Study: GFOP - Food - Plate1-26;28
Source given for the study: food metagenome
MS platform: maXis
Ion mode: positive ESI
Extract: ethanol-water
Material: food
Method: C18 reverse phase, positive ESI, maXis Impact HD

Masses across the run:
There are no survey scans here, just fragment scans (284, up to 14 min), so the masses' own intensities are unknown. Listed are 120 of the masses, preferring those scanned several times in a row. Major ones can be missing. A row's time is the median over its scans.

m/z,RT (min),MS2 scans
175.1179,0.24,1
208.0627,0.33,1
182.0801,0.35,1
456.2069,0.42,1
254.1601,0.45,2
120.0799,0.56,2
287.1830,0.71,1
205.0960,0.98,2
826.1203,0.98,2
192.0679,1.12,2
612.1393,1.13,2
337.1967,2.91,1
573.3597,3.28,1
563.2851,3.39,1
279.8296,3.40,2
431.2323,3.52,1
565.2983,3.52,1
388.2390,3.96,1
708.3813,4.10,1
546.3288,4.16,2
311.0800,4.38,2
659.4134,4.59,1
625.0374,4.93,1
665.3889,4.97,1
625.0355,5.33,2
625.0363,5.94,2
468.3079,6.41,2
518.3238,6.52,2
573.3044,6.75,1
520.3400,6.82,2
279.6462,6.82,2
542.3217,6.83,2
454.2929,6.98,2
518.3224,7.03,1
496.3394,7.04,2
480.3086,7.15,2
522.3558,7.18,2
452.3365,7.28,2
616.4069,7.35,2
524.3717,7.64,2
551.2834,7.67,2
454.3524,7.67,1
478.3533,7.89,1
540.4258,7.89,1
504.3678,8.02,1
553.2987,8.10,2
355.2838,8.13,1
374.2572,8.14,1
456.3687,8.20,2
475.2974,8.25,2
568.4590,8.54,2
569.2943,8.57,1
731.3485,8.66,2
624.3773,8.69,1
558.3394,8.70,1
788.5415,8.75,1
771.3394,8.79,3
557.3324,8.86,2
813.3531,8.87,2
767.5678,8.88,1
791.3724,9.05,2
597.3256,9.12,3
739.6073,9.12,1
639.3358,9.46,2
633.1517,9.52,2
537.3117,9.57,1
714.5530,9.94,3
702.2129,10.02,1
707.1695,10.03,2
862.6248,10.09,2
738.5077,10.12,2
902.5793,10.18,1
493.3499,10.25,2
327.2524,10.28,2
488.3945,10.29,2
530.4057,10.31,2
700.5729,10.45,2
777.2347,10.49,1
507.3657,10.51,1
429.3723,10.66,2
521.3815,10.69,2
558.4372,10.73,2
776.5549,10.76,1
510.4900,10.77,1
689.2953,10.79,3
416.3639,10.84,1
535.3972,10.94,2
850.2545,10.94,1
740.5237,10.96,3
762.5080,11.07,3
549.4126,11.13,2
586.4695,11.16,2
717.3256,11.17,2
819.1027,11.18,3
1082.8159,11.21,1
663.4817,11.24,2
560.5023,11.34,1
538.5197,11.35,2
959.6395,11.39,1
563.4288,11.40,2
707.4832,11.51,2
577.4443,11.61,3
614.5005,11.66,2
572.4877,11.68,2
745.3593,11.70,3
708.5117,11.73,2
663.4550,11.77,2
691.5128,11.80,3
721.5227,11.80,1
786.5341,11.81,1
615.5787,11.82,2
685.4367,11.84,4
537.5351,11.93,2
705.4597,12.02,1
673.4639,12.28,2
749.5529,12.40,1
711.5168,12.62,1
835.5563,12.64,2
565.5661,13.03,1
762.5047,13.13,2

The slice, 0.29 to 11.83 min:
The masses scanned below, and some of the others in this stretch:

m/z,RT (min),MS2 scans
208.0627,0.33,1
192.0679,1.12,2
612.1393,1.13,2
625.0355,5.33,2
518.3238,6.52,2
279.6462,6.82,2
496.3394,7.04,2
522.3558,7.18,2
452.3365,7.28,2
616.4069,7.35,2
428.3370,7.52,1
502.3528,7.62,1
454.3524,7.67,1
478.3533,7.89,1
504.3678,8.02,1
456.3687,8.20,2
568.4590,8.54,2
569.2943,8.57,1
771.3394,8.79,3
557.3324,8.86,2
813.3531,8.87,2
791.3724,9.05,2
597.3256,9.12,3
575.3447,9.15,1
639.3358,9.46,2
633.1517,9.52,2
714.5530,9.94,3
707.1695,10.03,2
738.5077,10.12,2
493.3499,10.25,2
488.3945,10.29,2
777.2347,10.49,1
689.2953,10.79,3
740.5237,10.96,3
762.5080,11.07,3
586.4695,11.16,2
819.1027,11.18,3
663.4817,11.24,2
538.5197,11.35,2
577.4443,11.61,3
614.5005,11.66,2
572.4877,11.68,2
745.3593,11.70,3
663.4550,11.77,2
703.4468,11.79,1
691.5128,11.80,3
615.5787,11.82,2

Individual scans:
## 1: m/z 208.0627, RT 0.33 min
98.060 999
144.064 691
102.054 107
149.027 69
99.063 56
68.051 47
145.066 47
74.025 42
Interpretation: Tentatively N-Acetylmethionine sulfoxide, CC(=O)NC(CCS(C)=O)C(=O)O (C7H13NO4S, [M+H]+). Likely class: Carboxylic acids and derivatives.
Candidates for C7H13NO4S [M+H]+, with the chance of each: 56% N-Acetylmethionine sulfoxide, CC(=O)NC(CCS(C)=O)C(=O)O; 44% other
Peak formulas, by exact mass: 98.060 C5H8NO+; 102.054 C4H8NO2+; 144.064 C6H10NO3+

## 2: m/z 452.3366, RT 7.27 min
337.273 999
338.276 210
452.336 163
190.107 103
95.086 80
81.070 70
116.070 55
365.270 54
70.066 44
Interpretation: Tentative formulas, best first: C26H46NO5+ 0.80. If C26H46NO5+: peaks explained: 337.273 C21H37O3+, 190.107 C8H16NO4+, 116.070 C5H10NO2+, 95.086 C7H11+, 81.070 C6H9+, 70.066 C4H8N+. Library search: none.

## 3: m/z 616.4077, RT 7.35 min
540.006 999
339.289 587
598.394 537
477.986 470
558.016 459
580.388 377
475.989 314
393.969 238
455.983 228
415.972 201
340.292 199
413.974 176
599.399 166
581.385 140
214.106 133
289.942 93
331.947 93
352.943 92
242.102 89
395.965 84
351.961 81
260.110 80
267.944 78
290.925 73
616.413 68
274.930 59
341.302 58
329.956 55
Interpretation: Precursor loses H2O to 598.394, 2 H2O to 580.388. No formula scored well. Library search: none.

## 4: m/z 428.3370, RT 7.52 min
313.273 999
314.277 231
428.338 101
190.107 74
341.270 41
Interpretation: Tentative formulas, best first: C24H46NO5+ 0.63. If C24H46NO5+: assigned ions: 313.273 C19H37O3+, 190.107 C8H16NO4+. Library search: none.

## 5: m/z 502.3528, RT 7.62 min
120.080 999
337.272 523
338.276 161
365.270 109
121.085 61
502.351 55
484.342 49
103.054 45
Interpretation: Ion formula probably C30H48NO5+.
Peak formulas, by exact mass: 103.054 C8H7+; 120.080 C8H10N+; 337.272 C21H37O3+; 365.270 C25H35NO+•; 484.342 C30H46NO4+; 502.351 C30H48NO5+ precursor

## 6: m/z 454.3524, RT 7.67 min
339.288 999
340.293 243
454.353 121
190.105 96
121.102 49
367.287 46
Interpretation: Ion formula probably C26H48NO5+.
Peak formulas, by exact mass: 121.102 C9H13+; 190.105 C8H16NO4+; 339.288 C21H39O3+; 454.353 C26H48NO5+ precursor

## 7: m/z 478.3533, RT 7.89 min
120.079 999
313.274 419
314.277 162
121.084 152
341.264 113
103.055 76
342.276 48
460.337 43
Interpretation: Ion C28H48NO5+, likely [M+H]+ of C28H47NO5; structure open. Likely class: Carboxylic acids and derivatives.
Peak formulas, by exact mass: 120.079 C8H10N+; 313.274 C19H37O3+; 341.264 C20H37O4+; 342.276 C23H36NO+; 460.337 C28H46NO4+

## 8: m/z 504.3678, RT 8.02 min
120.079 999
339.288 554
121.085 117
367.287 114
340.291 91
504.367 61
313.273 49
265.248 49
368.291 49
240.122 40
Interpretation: Tentative formulas, best first: C30H50NO5+ 0.88. Top candidate: [M+H]+ of C30H49NO5. If C30H50NO5+: assigned product ions: 339.288 C21H39O3+, 313.273 C19H37O3+, 240.122 C12H18NO4+, 120.079 C8H10N+. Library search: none.

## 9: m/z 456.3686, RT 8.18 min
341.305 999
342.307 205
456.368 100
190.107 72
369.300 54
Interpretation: Tentative formulas, best first: C26H50NO5+ 0.70. Top candidate: [M+H]+ of C26H49NO5. If C26H50NO5+: fragments: 369.300 C22H41O4+, 341.305 C21H41O3+, 190.107 C8H16NO4+. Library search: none.

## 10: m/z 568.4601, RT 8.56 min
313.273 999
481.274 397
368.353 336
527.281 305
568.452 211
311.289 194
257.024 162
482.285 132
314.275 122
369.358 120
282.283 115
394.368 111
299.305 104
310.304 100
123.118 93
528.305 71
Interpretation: Ion formula probably C33H62NO6+. A better scan would help confirm this.

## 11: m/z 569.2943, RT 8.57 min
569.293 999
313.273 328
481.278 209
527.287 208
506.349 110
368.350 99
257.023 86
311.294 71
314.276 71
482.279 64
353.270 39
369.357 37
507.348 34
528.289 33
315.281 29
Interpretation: Ion formula C27H46NaO11+; adduct and structure open. A better scan would help confirm this.

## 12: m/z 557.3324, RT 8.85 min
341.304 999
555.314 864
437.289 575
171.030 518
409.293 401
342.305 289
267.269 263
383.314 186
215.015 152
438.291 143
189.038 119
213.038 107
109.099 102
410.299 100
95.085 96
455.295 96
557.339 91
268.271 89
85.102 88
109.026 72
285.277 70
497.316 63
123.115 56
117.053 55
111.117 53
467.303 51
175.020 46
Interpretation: Ion C29H49O10+, likely [M+H]+ of C29H48O10; structure open.

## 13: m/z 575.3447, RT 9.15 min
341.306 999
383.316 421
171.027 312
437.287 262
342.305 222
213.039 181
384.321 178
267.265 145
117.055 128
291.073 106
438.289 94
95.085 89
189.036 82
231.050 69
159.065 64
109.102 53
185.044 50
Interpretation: Ion C29H51O11+, likely [M+H]+ of C29H50O11; structure open.

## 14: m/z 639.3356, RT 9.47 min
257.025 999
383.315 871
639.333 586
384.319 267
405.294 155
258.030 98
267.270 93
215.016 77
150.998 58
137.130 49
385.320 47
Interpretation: [M+Na]+ of C31H52O12; a weak lead is CCCCCCCCCCCCCCCCCC(=O)OCC(COC(=O)C(OC(C)=O)C(OC(C)=O)C(=O)O)OC(C)=O or something close to it. Likely class: Carboxylic acids and derivatives.
Peak formulas, by exact mass: 150.998 C5H4NaO4+; 215.016 C6H8NaO7+; 257.025 C8H10NaO8+; 383.315 C23H43O4+; 405.294 C23H42NaO4+; 639.333 C31H52NaO12+ precursor

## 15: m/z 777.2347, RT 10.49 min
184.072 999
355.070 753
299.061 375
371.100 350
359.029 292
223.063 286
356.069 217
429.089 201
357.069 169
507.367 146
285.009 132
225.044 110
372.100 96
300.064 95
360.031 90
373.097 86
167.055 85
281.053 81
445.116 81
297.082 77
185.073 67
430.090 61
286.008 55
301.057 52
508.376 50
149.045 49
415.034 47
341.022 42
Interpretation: Likely siloxane background ion.

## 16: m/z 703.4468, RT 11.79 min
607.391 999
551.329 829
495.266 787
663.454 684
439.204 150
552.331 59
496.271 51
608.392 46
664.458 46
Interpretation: Ion formula probably C42H65NaO5P+.
Peak formulas, by exact mass: 439.204 C26H32O4P+; 495.266 C30H40O4P+; 551.329 C34H48O4P+; 607.391 C38H56O4P+; 663.454 C42H64O4P+

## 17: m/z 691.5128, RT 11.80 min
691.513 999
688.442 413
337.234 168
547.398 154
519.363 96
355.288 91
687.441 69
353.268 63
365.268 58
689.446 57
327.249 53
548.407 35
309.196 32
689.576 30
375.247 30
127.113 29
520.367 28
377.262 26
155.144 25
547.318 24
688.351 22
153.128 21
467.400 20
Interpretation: Ion formula probably C39H72NaO8+. A better scan would help confirm this.

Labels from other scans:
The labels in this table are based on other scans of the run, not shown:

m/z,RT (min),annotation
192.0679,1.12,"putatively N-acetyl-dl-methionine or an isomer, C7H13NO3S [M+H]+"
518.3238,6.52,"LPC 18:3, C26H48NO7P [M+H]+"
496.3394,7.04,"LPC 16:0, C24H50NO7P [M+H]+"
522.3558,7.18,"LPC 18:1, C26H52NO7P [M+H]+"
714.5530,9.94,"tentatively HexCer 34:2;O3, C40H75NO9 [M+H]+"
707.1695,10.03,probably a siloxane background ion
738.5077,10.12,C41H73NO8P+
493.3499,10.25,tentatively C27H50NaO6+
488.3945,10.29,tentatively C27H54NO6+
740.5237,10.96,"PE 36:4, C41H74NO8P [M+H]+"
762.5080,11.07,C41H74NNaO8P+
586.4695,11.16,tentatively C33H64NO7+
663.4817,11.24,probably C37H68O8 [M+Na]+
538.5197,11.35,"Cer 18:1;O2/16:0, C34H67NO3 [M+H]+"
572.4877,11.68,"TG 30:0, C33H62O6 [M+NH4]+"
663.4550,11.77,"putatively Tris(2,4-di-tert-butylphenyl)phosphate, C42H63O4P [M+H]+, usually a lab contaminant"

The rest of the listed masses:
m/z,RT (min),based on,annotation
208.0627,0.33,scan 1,"tentatively N-Acetylmethionine sulfoxide, C7H13NO4S [M+H]+"
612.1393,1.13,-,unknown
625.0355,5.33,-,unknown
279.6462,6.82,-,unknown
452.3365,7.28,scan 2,unknown
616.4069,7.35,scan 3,unknown
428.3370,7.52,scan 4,unknown
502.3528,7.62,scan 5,tentatively C30H48NO5+
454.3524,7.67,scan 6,tentatively C26H48NO5+
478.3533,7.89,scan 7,probably C28H47NO5 [M+H]+
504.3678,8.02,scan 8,unknown
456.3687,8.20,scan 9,unknown
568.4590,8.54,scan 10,tentatively C33H62NO6+
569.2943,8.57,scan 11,probably C27H46NaO11+
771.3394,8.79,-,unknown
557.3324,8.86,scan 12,probably C29H48O10 [M+H]+
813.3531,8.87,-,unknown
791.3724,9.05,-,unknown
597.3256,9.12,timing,probably [M+Na]+ of the molecule that gives 575.3447 (C29H50O11)
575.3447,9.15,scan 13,probably C29H50O11 [M+H]+
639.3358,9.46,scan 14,"tentatively CCCCCCCCCCCCCCCCCC(=O)OCC(COC(=O)C(OC(C)=O)C(OC(C)=O)C(=O)O)OC(C)=O or an isomer, C31H52O12 [M+Na]+"
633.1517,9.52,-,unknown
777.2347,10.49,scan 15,probably a siloxane background ion
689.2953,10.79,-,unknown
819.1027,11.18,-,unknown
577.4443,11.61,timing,probably [M+Na]+ of the molecule that gives 572.4877 (TG 30:0)
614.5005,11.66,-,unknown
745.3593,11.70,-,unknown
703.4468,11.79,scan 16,tentatively C42H65NaO5P+
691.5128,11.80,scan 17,tentatively C39H72NaO8+
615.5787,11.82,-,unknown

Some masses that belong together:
- At 9.15 min, 2 masses probably come from one molecule, C29H50O11: 575.3447 [M+H]+ and 597.3256 [M+Na]+.
- At 11.68 min, 2 masses probably come from one molecule, TG 30:0 (C33H62O6): 572.4877 [M+NH4]+ and 577.4443 [M+Na]+.